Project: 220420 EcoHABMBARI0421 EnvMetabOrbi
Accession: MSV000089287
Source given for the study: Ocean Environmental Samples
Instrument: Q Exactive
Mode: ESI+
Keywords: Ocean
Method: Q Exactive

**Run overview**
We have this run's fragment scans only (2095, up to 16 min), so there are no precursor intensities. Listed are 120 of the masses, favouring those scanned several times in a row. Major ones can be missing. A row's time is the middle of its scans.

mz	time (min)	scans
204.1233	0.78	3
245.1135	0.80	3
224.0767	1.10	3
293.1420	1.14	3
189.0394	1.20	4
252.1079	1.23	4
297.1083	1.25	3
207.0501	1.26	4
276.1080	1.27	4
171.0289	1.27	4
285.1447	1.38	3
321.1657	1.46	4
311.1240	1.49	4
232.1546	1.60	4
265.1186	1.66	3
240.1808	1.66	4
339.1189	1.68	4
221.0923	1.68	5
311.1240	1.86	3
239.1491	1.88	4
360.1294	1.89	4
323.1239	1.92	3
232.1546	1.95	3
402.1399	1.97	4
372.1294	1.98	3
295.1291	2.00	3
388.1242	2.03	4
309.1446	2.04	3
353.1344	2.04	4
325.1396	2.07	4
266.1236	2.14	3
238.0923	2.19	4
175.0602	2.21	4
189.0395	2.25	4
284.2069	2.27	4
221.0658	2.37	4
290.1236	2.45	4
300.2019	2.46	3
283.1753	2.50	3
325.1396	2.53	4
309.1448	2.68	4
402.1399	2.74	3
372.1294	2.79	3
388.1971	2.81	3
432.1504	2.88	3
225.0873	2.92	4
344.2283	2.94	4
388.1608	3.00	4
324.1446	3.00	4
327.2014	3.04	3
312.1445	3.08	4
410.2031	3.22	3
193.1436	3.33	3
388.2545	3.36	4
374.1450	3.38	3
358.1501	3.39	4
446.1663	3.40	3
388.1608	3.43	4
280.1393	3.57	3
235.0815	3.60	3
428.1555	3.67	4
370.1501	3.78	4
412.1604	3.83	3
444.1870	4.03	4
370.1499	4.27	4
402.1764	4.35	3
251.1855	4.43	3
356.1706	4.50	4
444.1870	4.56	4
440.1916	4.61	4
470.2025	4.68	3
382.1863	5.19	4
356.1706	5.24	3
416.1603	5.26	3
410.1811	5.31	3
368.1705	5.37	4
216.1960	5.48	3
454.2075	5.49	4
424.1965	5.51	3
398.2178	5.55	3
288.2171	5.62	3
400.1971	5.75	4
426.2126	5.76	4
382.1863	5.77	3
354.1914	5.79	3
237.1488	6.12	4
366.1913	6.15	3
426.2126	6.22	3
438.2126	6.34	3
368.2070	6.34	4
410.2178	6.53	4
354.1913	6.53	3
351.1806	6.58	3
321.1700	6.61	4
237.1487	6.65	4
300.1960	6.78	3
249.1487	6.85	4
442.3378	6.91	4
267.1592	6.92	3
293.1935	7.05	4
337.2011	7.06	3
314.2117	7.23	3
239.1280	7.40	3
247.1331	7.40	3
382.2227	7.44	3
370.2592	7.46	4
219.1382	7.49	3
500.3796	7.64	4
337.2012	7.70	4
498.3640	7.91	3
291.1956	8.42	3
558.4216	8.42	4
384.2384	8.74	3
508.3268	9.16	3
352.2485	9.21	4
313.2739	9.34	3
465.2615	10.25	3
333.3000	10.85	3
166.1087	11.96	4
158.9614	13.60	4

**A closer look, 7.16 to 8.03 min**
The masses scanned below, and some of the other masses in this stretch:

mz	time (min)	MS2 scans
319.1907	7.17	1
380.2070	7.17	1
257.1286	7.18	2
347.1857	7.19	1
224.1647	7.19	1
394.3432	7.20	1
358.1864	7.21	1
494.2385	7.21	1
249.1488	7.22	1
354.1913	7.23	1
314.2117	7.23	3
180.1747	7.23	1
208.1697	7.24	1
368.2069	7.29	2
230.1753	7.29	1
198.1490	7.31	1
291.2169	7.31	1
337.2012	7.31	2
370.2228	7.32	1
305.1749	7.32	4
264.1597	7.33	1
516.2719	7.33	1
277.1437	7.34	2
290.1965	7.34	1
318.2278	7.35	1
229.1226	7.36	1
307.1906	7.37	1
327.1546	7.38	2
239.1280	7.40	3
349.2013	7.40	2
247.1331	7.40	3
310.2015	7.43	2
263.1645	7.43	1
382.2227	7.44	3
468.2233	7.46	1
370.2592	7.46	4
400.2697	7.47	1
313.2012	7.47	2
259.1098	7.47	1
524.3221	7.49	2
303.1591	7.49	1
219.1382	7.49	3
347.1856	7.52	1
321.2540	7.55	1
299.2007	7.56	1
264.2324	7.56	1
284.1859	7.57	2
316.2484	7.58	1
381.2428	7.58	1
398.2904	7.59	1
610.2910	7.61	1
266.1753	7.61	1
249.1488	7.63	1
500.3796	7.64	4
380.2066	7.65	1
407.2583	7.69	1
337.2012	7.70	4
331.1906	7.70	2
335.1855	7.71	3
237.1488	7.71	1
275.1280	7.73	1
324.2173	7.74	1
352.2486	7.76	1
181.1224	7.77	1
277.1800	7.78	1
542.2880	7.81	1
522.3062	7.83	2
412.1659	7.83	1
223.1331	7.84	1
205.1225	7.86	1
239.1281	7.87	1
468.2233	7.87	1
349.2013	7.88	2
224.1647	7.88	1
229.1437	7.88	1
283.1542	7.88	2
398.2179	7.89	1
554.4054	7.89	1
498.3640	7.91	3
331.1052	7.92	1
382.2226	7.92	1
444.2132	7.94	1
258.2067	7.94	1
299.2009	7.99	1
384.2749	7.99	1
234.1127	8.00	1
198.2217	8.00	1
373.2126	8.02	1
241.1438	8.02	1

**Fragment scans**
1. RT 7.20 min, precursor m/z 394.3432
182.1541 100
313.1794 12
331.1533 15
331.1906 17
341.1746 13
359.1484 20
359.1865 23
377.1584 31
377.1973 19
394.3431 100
No annotation.

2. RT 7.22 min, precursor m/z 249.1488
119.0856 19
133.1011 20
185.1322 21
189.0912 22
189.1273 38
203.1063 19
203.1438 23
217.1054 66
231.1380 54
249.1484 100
C15H21O3+; most likely C15H20O3 as [M+H]+. No structure assigned. Confidence 0.80. Class: Prenol lipids.
Fragment ions: 119.0856: C9H11+; 133.1011: C10H13+; 185.1322: C14H17+; 189.0912: C12H13O2+; 189.1273: C13H17O+; 203.1063: C13H15O2+; 203.1438: C14H19O+; 231.1380: C15H19O2+; 249.1484: C15H21O3+ (precursor)

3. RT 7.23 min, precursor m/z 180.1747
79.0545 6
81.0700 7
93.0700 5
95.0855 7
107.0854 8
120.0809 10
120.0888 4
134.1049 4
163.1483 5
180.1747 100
Composition C12H22N+; not identified further. Confidence 1.00.
Fragment ions: 79.0545: C6H7+; 81.0700: C6H9+; 93.0700: C7H9+; 95.0855: C7H11+; 107.0854: C8H11+; 163.1483: C12H19+; 180.1747: C12H22N+ (precursor)

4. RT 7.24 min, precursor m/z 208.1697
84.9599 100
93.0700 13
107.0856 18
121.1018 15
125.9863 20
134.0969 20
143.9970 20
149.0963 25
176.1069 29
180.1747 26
Composition C13H22NO+; not identified further. This scan alone may not settle the call. Much of the strong signal is not assigned to this ion.

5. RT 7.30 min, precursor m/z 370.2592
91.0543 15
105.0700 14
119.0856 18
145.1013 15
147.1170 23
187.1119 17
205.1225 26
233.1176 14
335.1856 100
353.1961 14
C20H36NO5+; most likely C20H32O5 as [M+NH4]+. No structure assigned. Much of the strong signal is not assigned to this ion.

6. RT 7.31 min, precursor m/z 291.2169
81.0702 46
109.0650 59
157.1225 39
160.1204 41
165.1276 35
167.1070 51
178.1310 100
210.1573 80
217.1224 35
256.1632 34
Ion formula probably C15H31O5+. This spectrum alone may not be enough to confirm it.

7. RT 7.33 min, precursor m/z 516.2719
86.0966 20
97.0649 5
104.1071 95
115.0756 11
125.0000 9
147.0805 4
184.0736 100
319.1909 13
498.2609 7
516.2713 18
A weak lead: LPC 17:5;O, C25H42NO8P, [M+H]+. Confidence 0.73.
Fragment ions: 86.0966: C5H12N+; 97.0649: C6H9O+; 104.1071: C5H14NO+; 115.0756: C6H11O2+; 125.0000: C2H6O4P+; 147.0805: C10H11O+; 184.0736: C5H15NO4P+; 319.1909: C19H27O4+; 498.2609: C25H41NO7P+; 516.2713: C25H43NO8P+ (precursor)

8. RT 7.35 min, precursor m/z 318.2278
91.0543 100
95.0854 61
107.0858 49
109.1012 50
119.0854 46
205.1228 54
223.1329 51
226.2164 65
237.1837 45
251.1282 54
Ion formula probably C16H32NO5+. Confidence 0.56.
Fragment ions: 91.0543: C7H7+; 95.0854: C7H11+; 107.0858: C8H11+; 109.1012: C8H13+; 119.0854: C9H11+; 205.1228: C13H17O2+; 223.1329: C13H19O3+; 226.2164: C14H28NO+

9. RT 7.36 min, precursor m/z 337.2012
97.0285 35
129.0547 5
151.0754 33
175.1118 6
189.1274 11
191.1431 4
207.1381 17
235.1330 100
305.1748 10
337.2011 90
Composition C19H29O5+; not identified further. Confidence 1.00.
Fragment ions: 97.0285: C5H5O2+; 129.0547: C6H9O3+; 151.0754: C9H11O2+; 175.1118: C12H15O+; 189.1274: C13H17O+; 191.1431: C13H19O+; 207.1381: C13H19O2+; 235.1330: C14H19O3+; 305.1748: C18H25O4+; 337.2011: C19H29O5+ (precursor)

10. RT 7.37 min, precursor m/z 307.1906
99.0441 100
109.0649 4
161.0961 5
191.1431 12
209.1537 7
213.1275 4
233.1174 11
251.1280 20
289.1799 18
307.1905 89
Composition C18H27O4+; not identified further. Confidence 0.99.
Fragment ions: 99.0441: C5H7O2+; 161.0961: C11H13O+; 191.1431: C13H19O+; 209.1537: C13H21O2+; 213.1275: C15H17O+; 233.1174: C14H17O3+; 251.1280: C14H19O4+; 289.1799: C18H25O3+; 307.1905: C18H27O4+ (precursor)

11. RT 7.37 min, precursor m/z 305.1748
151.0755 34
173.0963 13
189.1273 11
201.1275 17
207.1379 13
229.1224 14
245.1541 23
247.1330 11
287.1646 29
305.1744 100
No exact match. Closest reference: a known compound, COC(=O)C1=CC(O)C23OC1CC2(C)CCC(C(C)C)O3 ([M+H-2H2O]+ 261.1485), shifted by +44.0262 (+C2H4O). (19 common, 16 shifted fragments) That gives C18H25O4+. Treat the relationship as a lead only.
Fragment ions: 151.0755: C9H11O2+; 173.0963: C12H13O+; 189.1273: C13H17O+; 201.1275: C14H17O+; 229.1224: C15H17O2+; 245.1541: C16H21O2+; 247.1330: C15H19O3+; 287.1646: C18H23O3+; 305.1744: C18H25O4+ (precursor)

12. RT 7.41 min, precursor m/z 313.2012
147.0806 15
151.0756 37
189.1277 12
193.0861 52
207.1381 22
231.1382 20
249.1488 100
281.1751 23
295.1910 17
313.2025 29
C17H29O5+; most likely C17H28O5 as [M+H]+. No structure assigned. Confidence 0.83.
Ranked candidates for C17H28O5 [M+H]+: Arteether, CCOC1OC2OC3(C)CCC4C(C)CCC(C1C)C24OO3: 11%; methyl 9-(2-methoxy-3,4-dimethyl-5-oxofuran-2-yl)nonanoate, COC(=O)CCCCCCCCC1(OC)OC(=O)C(C)=C1C: 10%; not listed: 79%
Fragment ions: 147.0806: C10H11O+; 151.0756: C9H11O2+; 207.1381: C13H19O2+; 231.1382: C15H19O2+; 249.1488: C15H21O3+; 281.1751: C16H25O4+; 295.1910: C17H27O4+; 313.2025: C17H29O5+ (precursor)

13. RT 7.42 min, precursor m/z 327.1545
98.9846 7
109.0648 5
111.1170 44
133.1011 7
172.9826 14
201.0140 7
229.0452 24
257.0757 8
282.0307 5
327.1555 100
Small ions: 133.1011 C10H13+, 111.1170 C8H15+, 109.0648 C7H9O+.

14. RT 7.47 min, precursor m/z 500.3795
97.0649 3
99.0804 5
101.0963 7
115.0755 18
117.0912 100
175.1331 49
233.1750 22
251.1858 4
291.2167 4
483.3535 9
[M+NH4]+ of C24H50O9, probably PPG (8), CC(O)COC(C)COC(C)COC(C)COC(C)COC(C)COC(C)COC(C)CO. Confidence 0.76. Class: Organooxygen compounds.
Ranked candidates for C24H50O9 [M+NH4]+: PPG (8), CC(O)COC(C)COC(C)COC(C)COC(C)COC(C)COC(C)COC(C)CO: 76%; OCCCOCCCOCCCOCCCOCCCOCCCOCCCOCCCO: 5%; CC(O)COC(C)COC(C)COC(C)COCC(C)OCC(C)OCC(C)OCC(C)O: 4%; not listed: 15%
Fragment ions: 99.0804: C6H11O+; 101.0963: C6H13O+; 115.0755: C6H11O2+; 117.0912: C6H13O2+; 175.1331: C9H19O3+; 233.1750: C12H25O4+; 251.1858: C12H27O5+; 483.3535: C24H51O9+

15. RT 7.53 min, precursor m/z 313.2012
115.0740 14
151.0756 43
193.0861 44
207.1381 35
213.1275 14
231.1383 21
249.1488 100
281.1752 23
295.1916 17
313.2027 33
C17H29O5+; most likely C17H28O5 as [M+H]+. No structure assigned. Confidence 0.83.
Ranked candidates for C17H28O5 [M+H]+: Arteether, CCOC1OC2OC3(C)CCC4C(C)CCC(C1C)C24OO3: 11%; methyl 9-(2-methoxy-3,4-dimethyl-5-oxofuran-2-yl)nonanoate, COC(=O)CCCCCCCCC1(OC)OC(=O)C(C)=C1C: 10%; not listed: 79%
Fragment ions: 151.0756: C9H11O2+; 207.1381: C13H19O2+; 213.1275: C15H17O+; 231.1383: C15H19O2+; 249.1488: C15H21O3+; 281.1752: C16H25O4+; 295.1916: C17H27O4+; 313.2027: C17H29O5+ (precursor)

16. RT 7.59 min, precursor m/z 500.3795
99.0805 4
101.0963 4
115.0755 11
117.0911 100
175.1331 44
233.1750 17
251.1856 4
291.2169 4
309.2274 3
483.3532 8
[M+NH4]+ of C24H50O9, probably PPG (8), CC(O)COC(C)COC(C)COC(C)COC(C)COC(C)COC(C)COC(C)CO. Confidence 0.77. Class: Organooxygen compounds.
Ranked candidates for C24H50O9 [M+NH4]+: PPG (8), CC(O)COC(C)COC(C)COC(C)COC(C)COC(C)COC(C)COC(C)CO: 77%; OCCCOCCCOCCCOCCCOCCCOCCCOCCCOCCCO: 5%; CC(O)COC(C)COC(C)COC(C)COCC(C)OCC(C)OCC(C)OCC(C)O: 4%; not listed: 14%
Fragment ions: 115.0755: C6H11O2+; 117.0911: C6H13O2+; 175.1331: C9H19O3+; 233.1750: C12H25O4+; 483.3532: C24H51O9+

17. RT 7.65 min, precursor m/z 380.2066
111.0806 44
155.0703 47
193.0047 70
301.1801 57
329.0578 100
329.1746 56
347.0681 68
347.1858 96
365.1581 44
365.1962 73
Ion formula probably C20H30NO6+. Confidence 0.60.
Fragment ions: 111.0806: C7H11O+; 155.0703: C8H11O3+; 301.1801: C19H25O3+

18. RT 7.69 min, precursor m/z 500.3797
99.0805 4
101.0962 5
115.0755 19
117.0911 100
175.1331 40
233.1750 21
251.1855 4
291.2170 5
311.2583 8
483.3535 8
[M+NH4]+ of C24H50O9, probably PPG (8), CC(O)COC(C)COC(C)COC(C)COC(C)COC(C)COC(C)COC(C)CO. Confidence 0.77. Class: Organooxygen compounds.
Ranked candidates for C24H50O9 [M+NH4]+: PPG (8), CC(O)COC(C)COC(C)COC(C)COC(C)COC(C)COC(C)COC(C)CO: 77%; OCCCOCCCOCCCOCCCOCCCOCCCOCCCOCCCO: 5%; CC(O)COC(C)COC(C)COC(C)COCC(C)OCC(C)OCC(C)OCC(C)O: 4%; not listed: 14%
Fragment ions: 99.0805: C6H11O+; 101.0962: C6H13O+; 115.0755: C6H11O2+; 117.0911: C6H13O2+; 175.1331: C9H19O3+; 233.1750: C12H25O4+; 251.1855: C12H27O5+; 483.3535: C24H51O9+

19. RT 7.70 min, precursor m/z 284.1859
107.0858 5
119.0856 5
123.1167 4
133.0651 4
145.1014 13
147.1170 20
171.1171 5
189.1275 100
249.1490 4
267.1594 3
Composition C15H26NO4+; not identified further. Confidence 1.00.
Fragment ions: 107.0858: C8H11+; 119.0856: C9H11+; 145.1014: C11H13+; 147.1170: C11H15+; 171.1171: C13H15+; 189.1275: C13H17O+

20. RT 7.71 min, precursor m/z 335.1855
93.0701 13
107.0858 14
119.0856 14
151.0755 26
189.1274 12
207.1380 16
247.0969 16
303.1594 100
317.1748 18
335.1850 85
Composition C19H27O5+; not identified further. Confidence 1.00.
Fragment ions: 93.0701: C7H9+; 107.0858: C8H11+; 119.0856: C9H11+; 151.0755: C9H11O2+; 189.1274: C13H17O+; 207.1380: C13H19O2+; 247.0969: C14H15O4+; 303.1594: C18H23O4+; 317.1748: C19H25O4+; 335.1850: C19H27O5+ (precursor)

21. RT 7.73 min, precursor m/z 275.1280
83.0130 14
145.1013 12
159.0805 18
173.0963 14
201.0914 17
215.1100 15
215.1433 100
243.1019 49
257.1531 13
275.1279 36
Composition C16H19O4+; not identified further. Confidence 1.00.
Fragment ions: 83.0130: C4H3O2+; 145.1013: C11H13+; 159.0805: C11H11O+; 173.0963: C12H13O+; 201.0914: C13H13O2+; 243.1019: C15H15O3+; 275.1279: C16H19O4+ (precursor)

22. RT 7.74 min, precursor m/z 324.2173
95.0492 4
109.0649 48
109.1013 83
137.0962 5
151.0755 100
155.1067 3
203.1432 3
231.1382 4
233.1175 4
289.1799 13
C18H30NO4+; most likely C18H26O4 as [M+NH4]+. No structure assigned. Confidence 0.99.
Fragment ions: 109.0649: C7H9O+; 109.1013: C8H13+; 137.0962: C9H13O+; 151.0755: C9H11O2+; 231.1382: C15H19O2+; 289.1799: C18H25O3+

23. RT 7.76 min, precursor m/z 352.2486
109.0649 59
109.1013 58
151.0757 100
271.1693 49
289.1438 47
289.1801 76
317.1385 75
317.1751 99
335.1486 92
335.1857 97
C20H34NO4+; most likely C20H30O4 as [M+NH4]+. No structure assigned. Confidence 0.90.
Fragment ions: 109.0649: C7H9O+; 109.1013: C8H13+; 151.0757: C9H11O2+; 271.1693: C18H23O2+; 289.1801: C18H25O3+

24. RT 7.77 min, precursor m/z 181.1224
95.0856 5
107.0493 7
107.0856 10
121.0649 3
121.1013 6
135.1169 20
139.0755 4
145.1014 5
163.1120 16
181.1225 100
[M+H]+, C11H16O2, CC1(C)CCCC2(C)OC(=O)C=C12, Dihydroactinidiolide [level 2]. Class: Organoheterocyclic compounds > Benzofurans.
Fragment ions: 95.0856: C7H11+; 107.0493: C7H7O+; 107.0856: C8H11+; 121.0649: C8H9O+; 121.1013: C9H13+; 135.1169: C10H15+; 139.0755: C8H11O2+; 145.1014: C11H13+; 163.1120: C11H15O+; 181.1225: C11H17O2+ (precursor)

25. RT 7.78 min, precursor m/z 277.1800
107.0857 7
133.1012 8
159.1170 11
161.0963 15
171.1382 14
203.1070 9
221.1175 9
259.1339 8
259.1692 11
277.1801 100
Composition C17H25O3+; not identified further. Confidence 1.00.
Fragment ions: 107.0857: C8H11+; 133.1012: C10H13+; 159.1170: C12H15+; 161.0963: C11H13O+; 171.1382: C10H19O2+; 203.1070: C13H15O2+; 221.1175: C13H17O3+; 259.1692: C17H23O2+; 277.1801: C17H25O3+ (precursor)

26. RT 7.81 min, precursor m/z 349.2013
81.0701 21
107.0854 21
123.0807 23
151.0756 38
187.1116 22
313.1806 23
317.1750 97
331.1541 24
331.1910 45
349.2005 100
Composition C20H29O5+; not identified further. Confidence 1.00.
Fragment ions: 81.0701: C6H9+; 107.0854: C8H11+; 123.0807: C8H11O+; 151.0756: C9H11O2+; 187.1116: C13H15O+; 313.1806: C20H25O3+; 317.1750: C19H25O4+; 331.1910: C20H27O4+; 349.2005: C20H29O5+ (precursor)

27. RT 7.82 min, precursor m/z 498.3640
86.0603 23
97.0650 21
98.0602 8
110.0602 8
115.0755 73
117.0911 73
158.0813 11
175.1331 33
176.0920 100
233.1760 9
Composition C24H52NO9+; not identified further. This scan alone may not settle the call. Confidence 0.95.
Fragment ions: 97.0650: C6H9O+; 115.0755: C6H11O2+; 117.0911: C6H13O2+; 158.0813: C7H12NO3+; 175.1331: C9H19O3+; 176.0920: C7H14NO4+; 233.1760: C12H25O4+

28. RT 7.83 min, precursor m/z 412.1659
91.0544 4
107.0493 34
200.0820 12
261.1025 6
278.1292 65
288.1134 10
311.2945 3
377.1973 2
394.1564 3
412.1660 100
Level 2: Coelenteramide | C25H21N3O3 | [M+H]+ | O=C(Cc1ccc(O)cc1)Nc1ncc(-c2ccc(O)cc2)nc1Cc1ccccc1. (Benzenoids / Benzene and substituted derivatives).
Fragment ions: 91.0544: C7H7+ benzyl/tropylium; 107.0493: C7H7O+ hydroxybenzyl; 200.0820: C11H10N3O+; 261.1025: C17H13N2O+; 278.1292: C17H16N3O+; 288.1134: C18H14N3O+; 394.1564: C25H20N3O2+; 412.1660: C25H22N3O3+ (precursor)

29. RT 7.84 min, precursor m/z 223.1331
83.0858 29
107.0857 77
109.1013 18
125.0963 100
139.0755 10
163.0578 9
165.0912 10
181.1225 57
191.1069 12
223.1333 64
Composition C13H19O3+; not identified further. Confidence 1.00.
Fragment ions: 83.0858: C6H11+; 107.0857: C8H11+; 109.1013: C8H13+; 125.0963: C8H13O+; 139.0755: C8H11O2+; 165.0912: C10H13O2+; 181.1225: C11H17O2+; 191.1069: C12H15O2+; 223.1333: C13H19O3+ (precursor)

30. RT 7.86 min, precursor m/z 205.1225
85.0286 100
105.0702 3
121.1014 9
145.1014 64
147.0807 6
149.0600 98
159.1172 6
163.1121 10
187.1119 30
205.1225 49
Composition C13H17O2+; not identified further. Confidence 1.00.
Fragment ions: 85.0286: C4H5O2+; 121.1014: C9H13+; 145.1014: C11H13+; 147.0807: C10H11O+; 149.0600: C9H9O2+; 159.1172: C12H15+; 163.1121: C11H15O+; 187.1119: C13H15O+; 205.1225: C13H17O2+ (precursor)

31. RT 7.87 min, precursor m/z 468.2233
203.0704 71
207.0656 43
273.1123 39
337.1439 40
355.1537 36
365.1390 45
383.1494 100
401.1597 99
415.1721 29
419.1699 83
C23H34NO9+; most likely C23H30O9 as [M+NH4]+. No structure assigned. Confidence 0.99.
Fragment ions: 203.0704: C12H11O3+; 207.0656: C11H11O4+; 273.1123: C16H17O4+; 337.1439: C21H21O4+; 355.1537: C21H23O5+; 365.1390: C22H21O5+; 383.1494: C22H23O6+; 401.1597: C22H25O7+; 419.1699: C22H27O8+

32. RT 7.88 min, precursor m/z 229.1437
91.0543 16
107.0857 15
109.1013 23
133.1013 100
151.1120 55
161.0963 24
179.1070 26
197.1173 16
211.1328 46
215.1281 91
C12H21O4+; most likely C12H20O4 as [M+H]+. No structure assigned. Confidence 0.97.
Fragment ions: 91.0543: C7H7+; 107.0857: C8H11+; 109.1013: C8H13+; 133.1013: C10H13+; 151.1120: C10H15O+; 161.0963: C11H13O+; 179.1070: C11H15O2+; 197.1173: C11H17O3+; 211.1328: C12H19O3+; 215.1281: C11H19O4+

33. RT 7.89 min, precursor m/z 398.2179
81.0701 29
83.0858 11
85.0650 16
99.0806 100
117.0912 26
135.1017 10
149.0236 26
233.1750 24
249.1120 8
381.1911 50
C20H32NO7+; most likely C20H28O7 as [M+NH4]+. No structure assigned. Confidence 0.97.
Fragment ions: 81.0701: C6H9+; 83.0858: C6H11+; 85.0650: C5H9O+; 99.0806: C6H11O+; 117.0912: C6H13O2+; 135.1017: C6H15O3+; 149.0236: C8H5O3+; 233.1750: C12H25O4+; 249.1120: C14H17O4+; 381.1911: C20H29O7+

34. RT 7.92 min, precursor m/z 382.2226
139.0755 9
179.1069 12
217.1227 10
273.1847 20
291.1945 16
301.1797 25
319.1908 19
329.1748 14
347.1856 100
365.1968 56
C20H32NO6+; most likely C20H28O6 as [M+NH4]+. No structure assigned. Confidence 0.98.
Fragment ions: 139.0755: C8H11O2+; 179.1069: C11H15O2+; 217.1227: C14H17O2+; 273.1847: C18H25O2+; 301.1797: C19H25O3+; 319.1908: C19H27O4+; 329.1748: C20H25O4+; 347.1856: C20H27O5+; 365.1968: C20H29O6+

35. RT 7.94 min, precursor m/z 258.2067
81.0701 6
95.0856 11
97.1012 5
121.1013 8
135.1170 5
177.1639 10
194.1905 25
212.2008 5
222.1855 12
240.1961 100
C14H28NO3+; most likely C14H27NO3 as [M+H]+. No structure assigned. Confidence 1.00. Class: Fatty Acyls.
Ranked candidates for C14H27NO3 [M+H]+: 14-amino-14-oxotetradecanoic acid, NC(=O)CCCCCCCCCCCCC(=O)O (in silico): 12%; 14-amino-7-oxotetradecanoic acid, NCCCCCCCC(=O)CCCCCC(=O)O: 6%; not listed: 82%
Fragment ions: 81.0701: C6H9+; 95.0856: C7H11+; 97.1012: C7H13+; 121.1013: C9H13+; 135.1170: C10H15+; 177.1639: C13H21+; 194.1905: C13H24N+; 212.2008: C13H26NO+; 222.1855: C14H24NO+; 240.1961: C14H26NO2+

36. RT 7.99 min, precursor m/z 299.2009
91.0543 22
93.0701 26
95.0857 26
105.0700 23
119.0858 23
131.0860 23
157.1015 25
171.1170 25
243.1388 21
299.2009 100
Composition C20H27O2+; not identified further. Confidence 1.00.
Fragment ions: 91.0543: C7H7+; 93.0701: C7H9+; 95.0857: C7H11+; 105.0700: C8H9+; 119.0858: C9H11+; 131.0860: C10H11+; 157.1015: C12H13+; 171.1170: C13H15+; 243.1388: C16H19O2+; 299.2009: C20H27O2+ (precursor)

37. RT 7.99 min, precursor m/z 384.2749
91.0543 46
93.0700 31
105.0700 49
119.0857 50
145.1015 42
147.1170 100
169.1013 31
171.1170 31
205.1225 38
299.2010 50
Composition C21H38NO5+; not identified further. Confidence 1.00.
Fragment ions: 91.0543: C7H7+; 93.0700: C7H9+; 105.0700: C8H9+; 119.0857: C9H11+; 145.1015: C11H13+; 147.1170: C11H15+; 169.1013: C13H13+; 171.1170: C13H15+; 205.1225: C13H17O2+; 299.2010: C20H27O2+

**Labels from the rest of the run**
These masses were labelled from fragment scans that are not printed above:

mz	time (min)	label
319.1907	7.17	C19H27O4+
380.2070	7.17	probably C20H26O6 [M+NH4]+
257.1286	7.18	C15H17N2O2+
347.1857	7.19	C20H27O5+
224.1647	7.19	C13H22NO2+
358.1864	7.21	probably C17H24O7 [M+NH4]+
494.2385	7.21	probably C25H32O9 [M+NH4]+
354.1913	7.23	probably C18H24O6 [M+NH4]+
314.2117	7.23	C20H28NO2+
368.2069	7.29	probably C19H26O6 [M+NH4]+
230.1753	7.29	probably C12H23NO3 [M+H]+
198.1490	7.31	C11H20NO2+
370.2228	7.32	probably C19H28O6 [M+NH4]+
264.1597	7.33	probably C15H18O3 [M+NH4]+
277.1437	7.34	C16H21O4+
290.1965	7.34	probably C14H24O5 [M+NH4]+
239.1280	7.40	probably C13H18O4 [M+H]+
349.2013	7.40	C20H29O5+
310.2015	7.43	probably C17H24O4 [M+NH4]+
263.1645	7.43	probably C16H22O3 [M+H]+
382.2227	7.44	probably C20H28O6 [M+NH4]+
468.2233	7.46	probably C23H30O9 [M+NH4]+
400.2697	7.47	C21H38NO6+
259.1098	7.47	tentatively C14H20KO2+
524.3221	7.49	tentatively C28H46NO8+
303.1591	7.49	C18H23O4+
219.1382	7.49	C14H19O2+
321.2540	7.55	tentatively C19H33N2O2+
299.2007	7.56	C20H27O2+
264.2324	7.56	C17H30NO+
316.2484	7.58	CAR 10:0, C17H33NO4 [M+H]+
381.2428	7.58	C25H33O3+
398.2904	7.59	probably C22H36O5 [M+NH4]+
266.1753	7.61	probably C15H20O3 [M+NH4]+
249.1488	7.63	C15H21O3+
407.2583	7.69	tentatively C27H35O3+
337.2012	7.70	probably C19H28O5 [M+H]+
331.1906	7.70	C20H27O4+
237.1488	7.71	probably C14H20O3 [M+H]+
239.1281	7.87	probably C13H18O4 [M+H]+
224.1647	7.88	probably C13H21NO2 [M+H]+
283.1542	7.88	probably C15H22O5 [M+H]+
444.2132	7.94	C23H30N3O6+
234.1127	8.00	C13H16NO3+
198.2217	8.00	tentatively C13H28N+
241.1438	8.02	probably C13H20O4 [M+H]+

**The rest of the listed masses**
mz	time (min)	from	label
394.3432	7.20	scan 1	unlabelled
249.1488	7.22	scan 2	probably C15H20O3 [M+H]+
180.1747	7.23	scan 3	C12H22N+
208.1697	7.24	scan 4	probably C13H22NO+ (the spectrum may be mixed)
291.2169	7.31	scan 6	tentatively C15H31O5+
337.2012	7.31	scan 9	C19H29O5+
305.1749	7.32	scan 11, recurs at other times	C18H25O4+ (perhaps background, or a peak's tail)
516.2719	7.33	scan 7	tentatively LPC 17:5;O, C25H42NO8P [M+H]+
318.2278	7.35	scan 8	tentatively C16H32NO5+
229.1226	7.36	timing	probably [M+H-H2O]+ of the molecule that gives 264.1597 (C15H18O3)
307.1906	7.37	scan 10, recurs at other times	C18H27O4+ (perhaps background, or a peak's tail)
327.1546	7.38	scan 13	unlabelled
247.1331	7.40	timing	probably [M+H]+ of the molecule that gives 264.1597 (C15H18O3)
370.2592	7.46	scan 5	probably C20H32O5 [M+NH4]+ (the spectrum may be mixed)
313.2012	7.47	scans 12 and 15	probably C17H28O5 [M+H]+
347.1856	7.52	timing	probably [M+H-H2O]+ of the molecule that gives 382.2227 (C20H28O6)
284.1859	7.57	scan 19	C15H26NO4+
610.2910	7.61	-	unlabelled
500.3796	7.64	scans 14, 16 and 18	likely PPG (8), C24H50O9 [M+NH4]+, usually a lab contaminant
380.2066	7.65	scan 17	tentatively C20H30NO6+
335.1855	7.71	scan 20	C19H27O5+
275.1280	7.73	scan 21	C16H19O4+
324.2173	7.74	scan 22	probably C18H26O4 [M+NH4]+
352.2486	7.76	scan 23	probably C20H30O4 [M+NH4]+
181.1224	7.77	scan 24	putatively Dihydroactinidiolide, C11H16O2 [M+H]+
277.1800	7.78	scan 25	C17H25O3+
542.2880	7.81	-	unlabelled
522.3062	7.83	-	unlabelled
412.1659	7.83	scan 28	putatively Coelenteramide, C25H21N3O3 [M+H]+
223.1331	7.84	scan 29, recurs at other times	C13H19O3+ (perhaps background, or a peak's tail)
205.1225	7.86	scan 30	C13H17O2+
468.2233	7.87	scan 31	probably C23H30O9 [M+NH4]+
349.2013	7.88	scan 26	C20H29O5+
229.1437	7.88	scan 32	probably C12H20O4 [M+H]+
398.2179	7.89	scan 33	probably C20H28O7 [M+NH4]+
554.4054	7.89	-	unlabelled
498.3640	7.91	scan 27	probably C24H52NO9+
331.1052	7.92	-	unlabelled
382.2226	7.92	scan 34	probably C20H28O6 [M+NH4]+
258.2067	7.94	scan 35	probably C14H27NO3 [M+H]+
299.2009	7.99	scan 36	C20H27O2+
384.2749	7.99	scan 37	C21H38NO5+
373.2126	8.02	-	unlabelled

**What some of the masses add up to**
- At 7.33 min, 3 masses probably come from one molecule, C15H18O3: 264.1597 [M+NH4]+, 247.1331 [M+H]+ and 229.1226 [M+H-H2O]+.
- At 7.44 min, 2 masses probably come from one molecule, C20H28O6: 382.2227 [M+NH4]+ and 347.1856 [M+H-H2O]+.